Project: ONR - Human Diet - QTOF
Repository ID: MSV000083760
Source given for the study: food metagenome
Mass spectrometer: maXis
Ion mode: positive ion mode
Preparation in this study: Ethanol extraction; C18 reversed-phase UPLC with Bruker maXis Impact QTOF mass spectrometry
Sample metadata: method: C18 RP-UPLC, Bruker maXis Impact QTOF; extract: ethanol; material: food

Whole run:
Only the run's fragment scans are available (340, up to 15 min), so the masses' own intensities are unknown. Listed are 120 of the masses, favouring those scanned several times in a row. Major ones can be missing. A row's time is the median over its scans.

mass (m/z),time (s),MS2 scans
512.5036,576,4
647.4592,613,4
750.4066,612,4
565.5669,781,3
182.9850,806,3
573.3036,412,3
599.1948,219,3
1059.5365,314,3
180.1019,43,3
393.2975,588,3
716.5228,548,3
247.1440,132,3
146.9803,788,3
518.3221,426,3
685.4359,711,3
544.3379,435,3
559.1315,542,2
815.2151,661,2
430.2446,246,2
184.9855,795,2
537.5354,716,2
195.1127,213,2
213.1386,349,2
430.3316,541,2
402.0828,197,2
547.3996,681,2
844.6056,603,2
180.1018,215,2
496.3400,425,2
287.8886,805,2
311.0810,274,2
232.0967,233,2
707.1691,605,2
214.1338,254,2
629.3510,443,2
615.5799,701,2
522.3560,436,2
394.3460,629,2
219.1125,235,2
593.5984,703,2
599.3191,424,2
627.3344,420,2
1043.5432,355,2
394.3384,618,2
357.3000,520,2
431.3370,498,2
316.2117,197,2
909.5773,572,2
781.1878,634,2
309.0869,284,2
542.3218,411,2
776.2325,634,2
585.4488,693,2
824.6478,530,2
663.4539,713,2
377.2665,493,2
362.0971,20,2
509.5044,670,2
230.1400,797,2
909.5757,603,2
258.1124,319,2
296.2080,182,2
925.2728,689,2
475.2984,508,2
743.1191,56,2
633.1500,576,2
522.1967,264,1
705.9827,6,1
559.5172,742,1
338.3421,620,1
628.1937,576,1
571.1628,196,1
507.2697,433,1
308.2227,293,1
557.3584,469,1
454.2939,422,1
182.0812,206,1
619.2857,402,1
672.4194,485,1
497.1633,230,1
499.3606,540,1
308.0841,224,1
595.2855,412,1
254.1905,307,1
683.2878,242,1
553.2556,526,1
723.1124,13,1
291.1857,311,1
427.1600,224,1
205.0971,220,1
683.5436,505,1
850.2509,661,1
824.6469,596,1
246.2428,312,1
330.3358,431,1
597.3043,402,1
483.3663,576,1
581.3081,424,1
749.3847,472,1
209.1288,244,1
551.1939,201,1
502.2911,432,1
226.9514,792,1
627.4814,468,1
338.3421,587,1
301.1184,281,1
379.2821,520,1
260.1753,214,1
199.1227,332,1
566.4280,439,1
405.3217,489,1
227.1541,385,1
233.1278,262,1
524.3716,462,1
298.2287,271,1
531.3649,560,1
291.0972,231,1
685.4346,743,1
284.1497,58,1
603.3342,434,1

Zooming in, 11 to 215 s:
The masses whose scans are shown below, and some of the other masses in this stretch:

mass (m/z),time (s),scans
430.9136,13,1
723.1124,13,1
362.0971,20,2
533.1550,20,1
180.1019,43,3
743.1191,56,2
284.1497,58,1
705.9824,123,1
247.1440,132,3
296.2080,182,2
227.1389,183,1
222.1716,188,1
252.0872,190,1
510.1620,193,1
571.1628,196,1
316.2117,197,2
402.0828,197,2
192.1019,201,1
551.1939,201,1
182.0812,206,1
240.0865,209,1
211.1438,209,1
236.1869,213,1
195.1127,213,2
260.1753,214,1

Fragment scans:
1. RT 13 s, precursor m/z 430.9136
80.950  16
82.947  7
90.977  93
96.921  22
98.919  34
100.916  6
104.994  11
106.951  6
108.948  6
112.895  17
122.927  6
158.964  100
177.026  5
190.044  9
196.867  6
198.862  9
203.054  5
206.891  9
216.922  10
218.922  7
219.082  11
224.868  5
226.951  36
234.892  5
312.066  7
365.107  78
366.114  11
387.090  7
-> Likely salt cluster ion.

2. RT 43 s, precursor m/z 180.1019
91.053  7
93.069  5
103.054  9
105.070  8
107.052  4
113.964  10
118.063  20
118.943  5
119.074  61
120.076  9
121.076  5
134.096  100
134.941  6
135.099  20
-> C10H14NO2+; most likely C10H13NO2 as [M+H]+. No structure assigned. This scan alone may not settle the call.
Peak assignments:
  91.053 C7H7+
  93.069 C7H9+
  103.054 C8H7+
  105.070 C8H9+
  119.074 C8H9N+•
  134.096 C9H12N+

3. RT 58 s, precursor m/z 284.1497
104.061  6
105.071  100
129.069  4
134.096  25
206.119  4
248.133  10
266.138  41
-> C14H22NO5+; most likely C14H21NO5 as [M+H]+. No structure assigned.
Peak assignments:
  105.071 C8H9+
  134.096 C9H12N+
  266.138 C14H20NO4+
Possible structures for C14H21NO5 [M+H]+ (probability):
  0.14 3,4,5,6-tetrahydroxy-2-(2-phenylethylamino)hexanal, O=CC(NCCc1ccccc1)C(O)C(O)C(O)CO
  0.05 OCC1OC(O)(CNCCc2ccccc2)C(O)C1O (in silico)
  0.05 OC1COC(O)(CNCCc2ccccc2)C(O)C1O (in silico)
  0.03 OCC1(O)OC(CNCCc2ccccc2)C(O)C1O
  0.73 none of these

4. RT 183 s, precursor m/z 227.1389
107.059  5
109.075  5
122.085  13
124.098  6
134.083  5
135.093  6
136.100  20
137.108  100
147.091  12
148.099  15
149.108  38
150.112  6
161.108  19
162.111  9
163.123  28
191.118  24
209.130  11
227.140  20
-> C11H19N2O3+; most likely C11H18N2O3 as [M+H]+. No structure assigned. Class: Diazines.
Peak assignments:
  122.085 C7H10N2+•
  136.100 C8H12N2+•
  137.108 C8H13N2+
  147.091 C9H11N2+
  148.099 C9H12N2+•
  149.108 C9H13N2+
  161.108 C10H13N2+
  163.123 C10H15N2+
  191.118 C11H15N2O+
  227.140 precursor

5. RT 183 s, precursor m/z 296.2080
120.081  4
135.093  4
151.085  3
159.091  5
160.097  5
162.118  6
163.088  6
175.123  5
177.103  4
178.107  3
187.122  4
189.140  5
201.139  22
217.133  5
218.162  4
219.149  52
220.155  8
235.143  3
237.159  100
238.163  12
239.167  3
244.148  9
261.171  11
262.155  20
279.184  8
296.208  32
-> Best ion formula, uncertain: C14H26N5O2+.
Peak assignments:
  159.091 C10H11N2+
  163.088 C9H11N2O+
  175.123 C11H15N2+
  189.140 C12H17N2+
  201.139 C13H17N2+
  217.133 C13H17N2O+
  219.149 C13H19N2O+
  261.171 C14H21N4O+
  296.208 precursor

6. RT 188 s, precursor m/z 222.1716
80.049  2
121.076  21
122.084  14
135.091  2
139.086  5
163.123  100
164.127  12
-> C11H20N5+; most likely C11H19N5 as [M+H]+. No structure assigned. Class: Diazines.
Peak assignments:
  121.076 C7H9N2+
  122.084 C7H10N2+•
  163.123 C10H15N2+

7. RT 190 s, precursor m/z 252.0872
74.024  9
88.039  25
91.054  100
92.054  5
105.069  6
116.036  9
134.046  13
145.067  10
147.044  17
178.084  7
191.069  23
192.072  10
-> [M+H]+ of C12H13NO5, probably Phenylacetylaspartic acid, O=C(O)CC(NC(=O)Cc1ccccc1)C(=O)O. Class: Carboxylic acids and derivatives.
Peak assignments:
  74.024 C2H4NO2+
  88.039 C3H6NO2+
  91.054 C7H7+ benzyl/tropylium
  134.046 C4H8NO4+
  147.044 C9H7O2+
Possible structures for C12H13NO5 [M+H]+ (probability):
  0.76 Phenylacetylaspartic acid, O=C(O)CC(NC(=O)Cc1ccccc1)C(=O)O
  0.24 none of these

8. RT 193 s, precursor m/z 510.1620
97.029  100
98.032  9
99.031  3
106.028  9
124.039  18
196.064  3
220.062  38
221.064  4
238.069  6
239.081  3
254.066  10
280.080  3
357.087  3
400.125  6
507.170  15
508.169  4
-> C23H28NO12+; most likely C23H27NO12 as [M+H]+. No structure assigned. Class: Organooxygen compounds.
Peak assignments:
  97.029 C5H5O2+
  106.028 C6H4NO+
  124.039 C6H6NO2+
  220.062 C11H10NO4+
  254.066 C11H12NO6+
  400.125 C17H22NO10+
Possible structures for C23H27NO12 [M+H]+ (probability):
  0.22 O=C(OCC1(O)COC(OC2C(Oc3ccc(O)cc3)OC(CO)C(O)C2O)C1O)c1cccnc1 (in silico)
  0.78 none of these

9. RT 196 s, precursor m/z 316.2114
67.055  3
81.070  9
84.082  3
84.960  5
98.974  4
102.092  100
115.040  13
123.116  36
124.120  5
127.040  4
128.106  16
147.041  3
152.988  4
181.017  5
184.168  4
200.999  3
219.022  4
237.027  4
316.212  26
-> C16H30NO5+; most likely C16H29NO5 as [M+H]+. No structure assigned. This scan alone may not settle the call.
Peak assignments:
  81.070 C6H9+
  102.092 C5H12NO+
  123.116 C9H15+
  127.040 C6H7O3+
  316.212 precursor
Possible structures for C16H29NO5 [M+H]+ (probability):
  0.46 COC(=O)CCC(=O)OCCN1C(C)(C)CC(O)CC1(C)C
  0.04 C=C(CC(=O)OC)OOCCN1C(C)(C)CC(O)CC1(C)C
  0.50 none of these

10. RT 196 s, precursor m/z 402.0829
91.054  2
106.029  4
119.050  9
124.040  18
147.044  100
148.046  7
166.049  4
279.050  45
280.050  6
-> C19H16NO9+; most likely C19H15NO9 as [M+H]+. No structure assigned. Class: Carboxylic acids and derivatives.
Peak assignments:
  106.029 C6H4NO+
  119.050 C8H7O+
  124.040 C6H6NO2+
  147.044 C9H7O2+
  279.050 C13H11O7+
Possible structures for C19H15NO9 [M+H]+ (probability):
  0.21 O=C(C=Cc1ccc(O)cc1)OC(C(=O)O)C(OC(=O)c1cccnc1)C(=O)O (in silico)
  0.79 none of these

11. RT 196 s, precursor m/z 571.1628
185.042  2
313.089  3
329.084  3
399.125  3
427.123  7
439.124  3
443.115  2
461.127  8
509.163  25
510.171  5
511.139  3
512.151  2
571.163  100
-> C23H32NaO15+; most likely C23H32O15 as [M+Na]+. No structure assigned.
Peak assignments:
  185.042 C6H10NaO5+
  329.084 C12H18NaO9+
  427.123 C19H23O11+
  439.124 C20H23O11+
  461.127 C17H26NaO13+
  509.163 C22H30NaO12+
  510.171 C22H31NaO12+•
  571.163 precursor
Possible structures for C23H32O15 [M+Na]+ (probability):
  0.19 CC(O)(CC(=O)O)CC(=O)OCC1OC(Oc2ccc(O)cc2)C(OC2OCC(O)(CO)C2O)C(O)C1O (in silico)
  0.81 none of these

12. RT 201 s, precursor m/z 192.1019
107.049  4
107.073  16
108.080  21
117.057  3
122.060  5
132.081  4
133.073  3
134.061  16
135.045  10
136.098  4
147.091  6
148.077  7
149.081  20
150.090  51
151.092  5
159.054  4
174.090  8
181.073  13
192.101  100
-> Ion formula C11H14NO2+; adduct and structure open. This scan alone may not settle the call.

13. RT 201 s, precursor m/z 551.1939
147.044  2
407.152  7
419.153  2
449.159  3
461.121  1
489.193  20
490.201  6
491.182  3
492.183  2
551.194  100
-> C21H36NaO15+; most likely C21H36O15 as [M+Na]+. No structure assigned.

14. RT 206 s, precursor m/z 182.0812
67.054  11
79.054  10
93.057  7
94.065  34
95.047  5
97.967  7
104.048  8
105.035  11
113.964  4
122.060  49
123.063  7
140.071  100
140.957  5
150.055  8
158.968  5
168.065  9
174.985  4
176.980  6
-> C9H12NO3+; most likely C9H11NO3 as [M+H]+. No structure assigned.
Peak assignments:
  67.054 C5H7+
  79.054 C6H7+
  94.065 C6H8N+
  122.060 C7H8NO+
  140.071 C7H10NO2+
  150.055 C8H8NO2+
  168.065 C8H10NO3+

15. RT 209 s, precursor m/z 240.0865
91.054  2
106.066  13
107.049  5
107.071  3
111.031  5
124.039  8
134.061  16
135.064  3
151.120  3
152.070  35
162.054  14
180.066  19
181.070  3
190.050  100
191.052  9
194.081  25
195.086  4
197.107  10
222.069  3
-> C11H14NO5+; most likely C11H13NO5 as [M+H]+. No structure assigned.
Peak assignments:
  106.066 C7H8N+
  107.049 C7H7O+
  124.039 C6H6NO2+
  134.061 C8H8NO+
  152.070 C8H10NO2+
  180.066 C9H10NO3+
  190.050 C10H8NO3+
  194.081 C10H12NO3+
Possible structures for C11H13NO5 [M+H]+ (probability):
  0.29 monocillinol B, C=C1OC2C=C(C(=O)OC)CC(O)C2NC1=O
  0.71 none of these

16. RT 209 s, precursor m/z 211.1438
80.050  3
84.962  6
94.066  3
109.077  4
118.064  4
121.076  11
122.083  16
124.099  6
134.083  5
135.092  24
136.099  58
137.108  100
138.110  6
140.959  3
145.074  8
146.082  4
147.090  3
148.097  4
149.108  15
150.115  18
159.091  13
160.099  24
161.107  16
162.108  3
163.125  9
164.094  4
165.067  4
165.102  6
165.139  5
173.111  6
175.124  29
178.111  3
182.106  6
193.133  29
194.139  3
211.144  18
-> C11H19N2O2+; most likely C11H18N2O2 as [M+H]+. No structure assigned. Class: Diazines.
Peak assignments:
  109.077 C6H9N2+
  121.076 C7H9N2+
  122.083 C7H10N2+•
  135.092 C8H11N2+
  136.099 C8H12N2+•
  137.108 C8H13N2+
  149.108 C9H13N2+
  150.115 C9H14N2+•
  160.099 C10H12N2+•
  161.107 C10H13N2+
  165.102 C9H13N2O+
  165.139 C10H17N2+
  175.124 C11H15N2+
  193.133 C11H17N2O+
  211.144 precursor

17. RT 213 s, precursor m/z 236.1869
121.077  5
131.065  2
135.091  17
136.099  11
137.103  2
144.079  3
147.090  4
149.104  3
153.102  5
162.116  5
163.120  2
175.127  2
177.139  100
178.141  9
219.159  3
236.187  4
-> Best ion formula, uncertain: C12H22N5+. This spectrum alone may not be enough to confirm it.
Peak assignments:
  135.091 C8H11N2+
  136.099 C8H12N2+•
  177.139 C11H17N2+
  236.187 precursor

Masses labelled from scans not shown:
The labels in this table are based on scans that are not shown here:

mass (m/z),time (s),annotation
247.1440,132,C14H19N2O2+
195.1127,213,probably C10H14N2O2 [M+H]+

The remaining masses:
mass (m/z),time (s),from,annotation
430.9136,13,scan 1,probably a salt cluster ion
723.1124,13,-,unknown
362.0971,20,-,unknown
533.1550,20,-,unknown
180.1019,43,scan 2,probably C10H13NO2 [M+H]+
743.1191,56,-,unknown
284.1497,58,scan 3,probably C14H21NO5 [M+H]+
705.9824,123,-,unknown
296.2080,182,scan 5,tentatively C14H26N5O2+
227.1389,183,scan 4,probably C11H18N2O3 [M+H]+
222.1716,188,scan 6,probably C11H19N5 [M+H]+
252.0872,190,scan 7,"likely Phenylacetylaspartic acid, C12H13NO5 [M+H]+"
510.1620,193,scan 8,probably C23H27NO12 [M+H]+
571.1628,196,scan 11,probably C23H32O15 [M+Na]+
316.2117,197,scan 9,probably C16H29NO5 [M+H]+
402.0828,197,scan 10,probably C19H15NO9 [M+H]+
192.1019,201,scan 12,probably C11H14NO2+
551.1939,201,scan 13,probably C21H36O15 [M+Na]+
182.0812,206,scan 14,probably C9H11NO3 [M+H]+
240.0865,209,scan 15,probably C11H13NO5 [M+H]+
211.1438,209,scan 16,probably C11H18N2O2 [M+H]+
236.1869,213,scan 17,tentatively C12H22N5+
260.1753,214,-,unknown